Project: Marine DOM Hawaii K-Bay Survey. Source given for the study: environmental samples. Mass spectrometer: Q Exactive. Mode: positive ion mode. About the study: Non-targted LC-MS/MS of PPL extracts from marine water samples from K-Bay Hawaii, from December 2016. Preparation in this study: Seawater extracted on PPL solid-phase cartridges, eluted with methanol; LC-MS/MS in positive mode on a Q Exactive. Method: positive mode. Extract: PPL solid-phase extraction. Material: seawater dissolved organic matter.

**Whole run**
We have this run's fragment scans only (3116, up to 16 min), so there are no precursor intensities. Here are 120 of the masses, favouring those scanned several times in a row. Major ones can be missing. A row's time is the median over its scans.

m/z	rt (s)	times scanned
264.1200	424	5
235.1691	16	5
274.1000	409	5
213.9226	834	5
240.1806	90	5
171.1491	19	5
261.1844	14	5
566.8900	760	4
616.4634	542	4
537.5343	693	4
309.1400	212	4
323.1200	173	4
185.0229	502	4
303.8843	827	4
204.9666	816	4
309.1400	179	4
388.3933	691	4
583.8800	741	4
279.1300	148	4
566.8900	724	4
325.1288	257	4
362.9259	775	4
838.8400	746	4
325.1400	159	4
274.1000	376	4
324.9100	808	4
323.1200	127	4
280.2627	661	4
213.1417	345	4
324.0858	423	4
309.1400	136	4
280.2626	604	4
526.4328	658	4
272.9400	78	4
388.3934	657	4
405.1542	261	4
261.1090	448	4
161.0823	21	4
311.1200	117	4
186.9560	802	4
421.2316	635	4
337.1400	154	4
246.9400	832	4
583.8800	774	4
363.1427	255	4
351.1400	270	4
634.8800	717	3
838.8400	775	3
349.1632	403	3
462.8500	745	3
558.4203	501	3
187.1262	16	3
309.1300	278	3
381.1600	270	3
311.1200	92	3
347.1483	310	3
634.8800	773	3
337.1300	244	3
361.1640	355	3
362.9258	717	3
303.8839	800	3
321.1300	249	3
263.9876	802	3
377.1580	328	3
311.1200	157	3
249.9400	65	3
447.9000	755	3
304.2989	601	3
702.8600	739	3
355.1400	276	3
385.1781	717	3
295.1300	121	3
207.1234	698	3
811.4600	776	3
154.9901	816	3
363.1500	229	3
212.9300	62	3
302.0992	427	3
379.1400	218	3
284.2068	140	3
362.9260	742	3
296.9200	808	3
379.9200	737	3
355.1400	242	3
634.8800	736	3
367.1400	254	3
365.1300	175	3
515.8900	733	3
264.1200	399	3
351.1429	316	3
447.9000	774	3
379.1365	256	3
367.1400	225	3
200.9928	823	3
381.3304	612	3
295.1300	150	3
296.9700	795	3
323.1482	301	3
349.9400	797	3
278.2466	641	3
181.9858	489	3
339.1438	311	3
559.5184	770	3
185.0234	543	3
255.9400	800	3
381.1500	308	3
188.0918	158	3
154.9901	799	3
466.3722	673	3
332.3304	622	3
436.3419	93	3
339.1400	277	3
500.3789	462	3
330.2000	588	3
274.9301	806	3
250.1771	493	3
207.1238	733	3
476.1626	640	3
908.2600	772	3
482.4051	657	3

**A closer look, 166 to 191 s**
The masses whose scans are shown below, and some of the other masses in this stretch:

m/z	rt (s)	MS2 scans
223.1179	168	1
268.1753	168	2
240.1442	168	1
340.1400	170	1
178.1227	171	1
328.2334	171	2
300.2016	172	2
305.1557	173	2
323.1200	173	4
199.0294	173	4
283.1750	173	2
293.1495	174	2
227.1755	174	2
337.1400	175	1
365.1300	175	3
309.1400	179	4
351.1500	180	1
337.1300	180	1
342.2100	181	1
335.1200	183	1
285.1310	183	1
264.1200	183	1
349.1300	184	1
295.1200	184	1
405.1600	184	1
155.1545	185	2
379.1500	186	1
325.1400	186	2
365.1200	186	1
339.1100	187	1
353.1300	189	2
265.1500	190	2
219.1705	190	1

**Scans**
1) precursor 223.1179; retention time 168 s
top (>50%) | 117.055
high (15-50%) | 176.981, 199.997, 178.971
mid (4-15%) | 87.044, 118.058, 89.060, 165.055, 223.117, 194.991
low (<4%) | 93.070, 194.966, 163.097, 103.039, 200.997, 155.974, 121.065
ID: Tentative composition C9H19O6+. This ion alone may not settle the call. Estimated probability 0.74.
Annotated peaks: 223.117 = precursor; 117.055 = C5H9O3+ (C4H10O3 lost); 89.060 = C4H9O2+ (C5H10O4 lost); 87.044 = C4H7O2+ (C5H12O4 lost)

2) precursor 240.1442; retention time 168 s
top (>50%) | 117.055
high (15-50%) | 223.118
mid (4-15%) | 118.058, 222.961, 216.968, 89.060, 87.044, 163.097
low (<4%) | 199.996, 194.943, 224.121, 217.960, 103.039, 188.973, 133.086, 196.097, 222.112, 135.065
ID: Likely formula C9H18O6 ([M+NH4]+, ion C9H22NO6+). Estimated probability 0.97. Likely class: Carboxylic acids and derivatives.
Candidates for C9H18O6 [M+NH4]+, with the chance of each: methyl 2-[2-[2-(2-hydroxyethoxy)ethoxy]ethoxy]acetate, COC(=O)COCCOCCOCCO (0.44); 2-[2-(2-hydroxyethoxy)ethoxy]ethyl 2-methoxyacetate, COCC(=O)OCCOCCOCCO (0.04); none of these (0.52)
Annotated peaks: 223.118 = C9H19O6+ (NH3 lost); 163.097 = C7H15O4+ (C2H7NO2 lost); 117.055 = C5H9O3+; 89.060 = C4H9O2+ (C5H13NO4 lost); 87.044 = C4H7O2+

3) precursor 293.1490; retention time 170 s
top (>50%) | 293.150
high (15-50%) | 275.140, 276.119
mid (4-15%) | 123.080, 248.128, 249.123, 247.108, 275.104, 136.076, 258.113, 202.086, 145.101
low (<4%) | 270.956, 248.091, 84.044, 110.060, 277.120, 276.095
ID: Likely formula C15H20N2O4 ([M+H]+, ion C15H21N2O4+). Estimated probability 0.83.
Annotated peaks: 293.150 = precursor; 275.140 = C15H19N2O3+ (H2O lost); 258.113 = C15H16NO3+ (H2O + NH3 lost); 249.123 = C13H17N2O3+ (C2H4O lost); 248.128 = C14H18NO3+ (CH3NO lost); 248.091 = C13H14NO4+ (C2H7N lost); 247.108 = C13H15N2O3+ (C2H6O lost); 202.086 = C12H12NO2+ (C3H9NO2 lost); 145.101 = C11H13+ (C4H8N2O4 lost); 136.076 = C8H10NO+ (C7H11NO3 lost); 123.080 = C8H11O+ (C7H10N2O3 lost); 110.060 = C6H8NO+ (C9H13NO3 lost); 84.044 = C4H6NO+

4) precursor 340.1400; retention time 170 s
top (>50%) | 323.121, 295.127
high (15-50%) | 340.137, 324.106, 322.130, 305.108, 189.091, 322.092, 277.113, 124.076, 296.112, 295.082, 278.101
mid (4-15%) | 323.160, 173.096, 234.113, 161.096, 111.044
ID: Composition C16H22NO7+; not identified further. Estimated probability 0.99.
Annotated peaks: 340.137 = precursor; 322.130 = C16H20NO6+ (H2O lost); 296.112 = C14H18NO6+ (C2H4O lost); 295.082 = C14H15O7+ (C2H7N lost); 278.101 = C14H16NO5+ (C2H6O2 lost); 234.113 = C13H16NO3+ (C3H6O4 lost); 189.091 = C12H13O2+ (C4H9NO5 lost); 173.096 = C12H13O+ (C4H9NO6 lost); 161.096 = C11H13O+ (C5H9NO6 lost); 111.044 = C6H7O2+

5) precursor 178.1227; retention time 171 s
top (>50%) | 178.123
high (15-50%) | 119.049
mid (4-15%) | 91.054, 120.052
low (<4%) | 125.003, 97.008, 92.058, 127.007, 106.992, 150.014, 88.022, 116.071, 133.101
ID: Composition C11H16NO+; not identified further. Estimated probability 1.00.
Annotated peaks: 178.123 = precursor; 119.049 = C8H7O+ (C3H9N lost); 91.054 = C7H7+ (C4H9NO lost)

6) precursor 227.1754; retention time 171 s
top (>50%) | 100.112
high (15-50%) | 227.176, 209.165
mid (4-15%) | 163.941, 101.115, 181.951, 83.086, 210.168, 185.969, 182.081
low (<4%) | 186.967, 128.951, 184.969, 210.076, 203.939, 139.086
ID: Likely formula C12H22N2O2 ([M+H]+, ion C12H23N2O2+). A better scan would help confirm this. Estimated probability 0.81.
Candidates for C12H22N2O2 [M+H]+, with the chance of each: 1,8-diazacyclotetradecane-2,7-dione, O=C1CCCCC(=O)NCCCCCCN1 (0.39); none of these (0.61)
Annotated peaks: 227.176 = precursor; 209.165 = C12H21N2O+ (H2O lost); 100.112 = C6H14N+ (C6H9NO2 lost); 83.086 = C6H11+ (C6H12N2O2 lost)

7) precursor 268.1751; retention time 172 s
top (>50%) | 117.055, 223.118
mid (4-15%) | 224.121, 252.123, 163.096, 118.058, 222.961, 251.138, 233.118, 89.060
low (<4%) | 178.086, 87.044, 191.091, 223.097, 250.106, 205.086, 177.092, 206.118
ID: Likely formula C11H22O6 ([M+NH4]+, ion C11H26NO6+). Estimated probability 0.87.
Annotated peaks: 223.118 = C9H19O6+ (C2H7N lost); 163.096 = C7H15O4+ (C4H11NO2 lost); 117.055 = C5H9O3+; 89.060 = C4H9O2+ (C7H17NO4 lost)

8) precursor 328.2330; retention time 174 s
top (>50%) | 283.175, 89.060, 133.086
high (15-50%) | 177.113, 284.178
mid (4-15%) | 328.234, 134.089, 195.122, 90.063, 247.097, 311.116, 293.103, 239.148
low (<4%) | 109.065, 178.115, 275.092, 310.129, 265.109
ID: [M+NH4]+ of C14H30O7; best candidate, uncertain: CCOCCOCCOCCOCCOCCOCCO. Estimated probability 0.61. Likely class: Organooxygen compounds.
Candidates for C14H30O7 [M+NH4]+, with the chance of each: CCOCCOCCOCCOCCOCCOCCO (0.61); none of these (0.39)
Annotated peaks: 328.234 = precursor; 283.175 = C12H27O7+ (C2H7N lost); 239.148 = C10H23O6+ (C4H11NO lost); 195.122 = C8H19O5+ (C6H15NO2 lost); 177.113 = C8H17O4+; 133.086 = C6H13O3+; 89.060 = C4H9O2+

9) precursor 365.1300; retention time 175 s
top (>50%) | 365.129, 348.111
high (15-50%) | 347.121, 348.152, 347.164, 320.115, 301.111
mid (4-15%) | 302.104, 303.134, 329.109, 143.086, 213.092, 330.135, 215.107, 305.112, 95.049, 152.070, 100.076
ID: Reads as metal adduct ion. Estimated probability 0.63.

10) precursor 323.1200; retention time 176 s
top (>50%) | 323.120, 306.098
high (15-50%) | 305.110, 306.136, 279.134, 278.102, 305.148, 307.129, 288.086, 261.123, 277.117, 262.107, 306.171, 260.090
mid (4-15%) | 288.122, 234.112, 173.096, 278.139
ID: Mass differences fit H2O to 305.110. No confident formula. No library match.

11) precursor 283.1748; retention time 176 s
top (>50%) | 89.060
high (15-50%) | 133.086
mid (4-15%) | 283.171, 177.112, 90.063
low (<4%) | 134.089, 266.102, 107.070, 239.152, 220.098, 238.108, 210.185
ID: Neutral formula C12H26O7 ([M+H]+); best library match Hexaethylene glycol, SMILES OCCOCCOCCOCCOCCOCCO. Belongs to Organic oxygen compounds > Organooxygen compounds.
Annotated peaks: 177.112 = C8H17O4+ (piece *CCOCCOCCOCCO); 133.086 = C6H13O3+ (piece *CCOCCOCCO); 89.060 = C4H9O2+ (piece *CCOCCO)

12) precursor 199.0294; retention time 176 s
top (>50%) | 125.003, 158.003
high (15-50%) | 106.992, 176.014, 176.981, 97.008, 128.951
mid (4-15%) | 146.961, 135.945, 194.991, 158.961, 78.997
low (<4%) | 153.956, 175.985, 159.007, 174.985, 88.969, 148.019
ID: Reads as inorganic or metal-containing ion. A better scan would help confirm this. Estimated probability 0.78.

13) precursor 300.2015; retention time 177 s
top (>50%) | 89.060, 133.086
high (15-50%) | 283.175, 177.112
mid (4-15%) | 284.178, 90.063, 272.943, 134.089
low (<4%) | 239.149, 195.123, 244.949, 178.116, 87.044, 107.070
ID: Elutes with scan 11, and together they fit one molecule, C12H26O7, as [M+H]+ there and [M+NH4]+ here. Hexaethylene glycol, OCCOCCOCCOCCOCCOCCO; C12H26O7, [M+NH4]+. No standard was run. Estimated probability 0.94. Likely class: Organooxygen compounds.
Candidates for C12H26O7 [M+NH4]+, with the chance of each: Hexaethylene glycol, OCCOCCOCCOCCOCCOCCO (0.94); none of these (0.06)
Annotated peaks: 283.175 = C12H27O7+ (NH3 lost); 133.086 = C6H13O3+ (piece *CCOCCOCCO); 89.060 = C4H9O2+ (piece *CCOCCO)

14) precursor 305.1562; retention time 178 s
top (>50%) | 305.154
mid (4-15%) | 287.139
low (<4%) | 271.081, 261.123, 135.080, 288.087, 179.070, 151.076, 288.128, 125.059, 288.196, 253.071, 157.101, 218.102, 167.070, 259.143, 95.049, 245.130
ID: Comes out with scan 11, and the two masses fit one molecule, C12H26O7, as [M+H]+ there and [M+Na]+ here. From this scan alone: By mass alone: 157.101 C12H13+. No confident formula. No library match.

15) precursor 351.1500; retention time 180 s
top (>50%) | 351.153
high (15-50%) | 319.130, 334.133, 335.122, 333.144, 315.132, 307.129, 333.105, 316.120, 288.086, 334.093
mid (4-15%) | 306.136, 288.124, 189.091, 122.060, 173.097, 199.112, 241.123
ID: No confident formula. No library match.

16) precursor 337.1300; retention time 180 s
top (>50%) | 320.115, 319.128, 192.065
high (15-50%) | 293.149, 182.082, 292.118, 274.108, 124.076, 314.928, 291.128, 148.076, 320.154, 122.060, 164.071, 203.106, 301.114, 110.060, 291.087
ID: By mass alone: 122.060 C7H8NO+. No confident formula. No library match.

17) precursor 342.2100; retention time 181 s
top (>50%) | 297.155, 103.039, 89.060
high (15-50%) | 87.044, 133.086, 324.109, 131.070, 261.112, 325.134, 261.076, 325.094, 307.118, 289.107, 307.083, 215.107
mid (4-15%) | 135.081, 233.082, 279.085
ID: Tentative composition C14H32NO8+. A better scan would help confirm this. Estimated probability 0.66.
Annotated peaks: 297.155 = C12H25O8+ (C2H7N lost); 135.081 = C9H11O+; 133.086 = C6H13O3+; 131.070 = C6H11O3+; 103.039 = C4H7O3+; 89.060 = C4H9O2+; 87.044 = C4H7O2+

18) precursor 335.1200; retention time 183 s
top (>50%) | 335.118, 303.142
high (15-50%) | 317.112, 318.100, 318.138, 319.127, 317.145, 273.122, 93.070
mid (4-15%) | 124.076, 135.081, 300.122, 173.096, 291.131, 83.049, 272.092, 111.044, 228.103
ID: Mass differences fit CO2 to 291.131. By mass alone: 135.081 C9H11O+, 124.076 C7H10NO+, 93.070 C7H9+, 83.049 C5H7O+. No confident formula. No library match.

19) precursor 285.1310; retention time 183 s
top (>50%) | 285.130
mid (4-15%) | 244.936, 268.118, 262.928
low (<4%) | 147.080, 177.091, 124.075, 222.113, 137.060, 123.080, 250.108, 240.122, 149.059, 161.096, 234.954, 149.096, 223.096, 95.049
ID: No confident formula. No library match.

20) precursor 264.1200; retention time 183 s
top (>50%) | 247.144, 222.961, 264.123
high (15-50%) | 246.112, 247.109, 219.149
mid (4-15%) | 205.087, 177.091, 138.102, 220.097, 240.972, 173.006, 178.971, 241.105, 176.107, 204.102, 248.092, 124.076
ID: By mass alone: 138.102 C7H12N3+, 124.076 C7H10NO+. No confident formula. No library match.

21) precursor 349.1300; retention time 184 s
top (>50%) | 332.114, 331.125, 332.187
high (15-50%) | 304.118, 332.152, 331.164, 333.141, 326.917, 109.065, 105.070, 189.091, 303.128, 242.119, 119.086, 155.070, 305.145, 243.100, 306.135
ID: By mass alone: 155.070 C8H11O3+, 119.086 C9H11+, 109.065 C7H9O+, 105.070 C8H9+. No confident formula. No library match.

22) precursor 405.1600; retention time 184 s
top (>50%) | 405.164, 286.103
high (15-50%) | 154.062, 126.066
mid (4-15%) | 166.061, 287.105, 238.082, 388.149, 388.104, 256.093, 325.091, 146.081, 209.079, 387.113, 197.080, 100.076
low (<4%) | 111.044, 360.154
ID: By mass alone: 146.081 C6H12NO3+, 126.066 C5H8N3O+. No confident formula. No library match.

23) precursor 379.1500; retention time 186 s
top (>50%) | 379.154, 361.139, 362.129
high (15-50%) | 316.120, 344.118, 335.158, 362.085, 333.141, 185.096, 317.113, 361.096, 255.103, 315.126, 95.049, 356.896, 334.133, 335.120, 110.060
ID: Mass differences fit H2O to 361.139. By mass alone: 110.060 C6H8NO+, 95.049 C6H7O+. No confident formula. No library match.

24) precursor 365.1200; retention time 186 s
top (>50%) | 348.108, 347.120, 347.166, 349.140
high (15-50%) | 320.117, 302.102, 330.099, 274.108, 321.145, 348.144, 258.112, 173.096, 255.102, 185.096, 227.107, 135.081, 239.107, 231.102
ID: By mass alone: 135.081 C9H11O+. No confident formula. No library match.

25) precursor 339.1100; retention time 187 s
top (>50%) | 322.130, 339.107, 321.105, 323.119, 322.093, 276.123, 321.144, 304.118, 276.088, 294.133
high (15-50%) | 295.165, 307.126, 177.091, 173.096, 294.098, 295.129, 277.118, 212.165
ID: No confident formula. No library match.

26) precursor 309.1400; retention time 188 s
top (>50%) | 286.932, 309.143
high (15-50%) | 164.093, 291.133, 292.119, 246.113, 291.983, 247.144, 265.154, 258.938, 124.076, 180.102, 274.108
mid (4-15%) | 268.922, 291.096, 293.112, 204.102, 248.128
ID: No confident formula. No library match.

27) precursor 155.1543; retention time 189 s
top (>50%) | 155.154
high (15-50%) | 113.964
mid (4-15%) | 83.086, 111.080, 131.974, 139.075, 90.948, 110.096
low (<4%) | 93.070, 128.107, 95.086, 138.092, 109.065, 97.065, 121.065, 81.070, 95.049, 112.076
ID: Mass differences fit C2H7N to 110.096. By mass alone: 110.096 C7H12N+, 95.086 C7H11+, 83.086 C6H11+, 81.070 C6H9+. No confident formula. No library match.

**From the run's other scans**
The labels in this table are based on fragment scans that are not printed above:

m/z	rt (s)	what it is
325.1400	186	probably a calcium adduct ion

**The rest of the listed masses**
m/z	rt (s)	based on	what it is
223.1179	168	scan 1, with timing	probably [M+H]+ of the molecule that gives 240.1442 (C9H18O6)
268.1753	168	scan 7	probably C11H22O6 [M+NH4]+
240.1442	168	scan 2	probably C9H18O6 [M+NH4]+
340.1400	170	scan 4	C16H22NO7+
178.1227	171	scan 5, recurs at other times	C11H16NO+ (perhaps background, or a peak's tail)
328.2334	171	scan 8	tentatively CCOCCOCCOCCOCCOCCOCCO, C14H30O7 [M+NH4]+, usually a lab contaminant
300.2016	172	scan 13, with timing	probably [M+NH4]+ of the molecule that gives 283.1750 (putatively Hexaethylene glycol), usually a lab contaminant
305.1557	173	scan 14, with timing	probably [M+Na]+ of the molecule that gives 283.1750 (putatively Hexaethylene glycol), usually a lab contaminant
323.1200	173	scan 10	unknown
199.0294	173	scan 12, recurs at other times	probably an inorganic or metal-containing ion (perhaps background, or a peak's tail)
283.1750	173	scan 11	putatively Hexaethylene glycol, C12H26O7 [M+H]+, usually a lab contaminant
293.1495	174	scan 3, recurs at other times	probably C15H20N2O4 [M+H]+ (perhaps background, or a peak's tail)
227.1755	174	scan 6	probably C12H22N2O2 [M+H]+
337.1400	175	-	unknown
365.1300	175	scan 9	probably a metal adduct ion
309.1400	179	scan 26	unknown
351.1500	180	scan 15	unknown
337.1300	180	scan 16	unknown
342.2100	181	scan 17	tentatively C14H32NO8+
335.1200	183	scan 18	unknown
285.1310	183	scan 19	unknown
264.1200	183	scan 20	unknown
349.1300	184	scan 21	unknown
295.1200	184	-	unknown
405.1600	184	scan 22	unknown
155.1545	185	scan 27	unknown
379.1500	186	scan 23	unknown
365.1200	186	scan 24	unknown
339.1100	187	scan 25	unknown
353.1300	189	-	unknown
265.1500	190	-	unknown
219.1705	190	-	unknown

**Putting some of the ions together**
- At 168 s, 2 masses probably come from one molecule, C9H18O6: 240.1442 [M+NH4]+ and 223.1179 [M+H]+.
- At 173 s, 3 masses probably come from one molecule, putatively Hexaethylene glycol (C12H26O7), usually a lab contaminant: 283.1750 [M+H]+, 305.1557 [M+Na]+ and 300.2016 [M+NH4]+.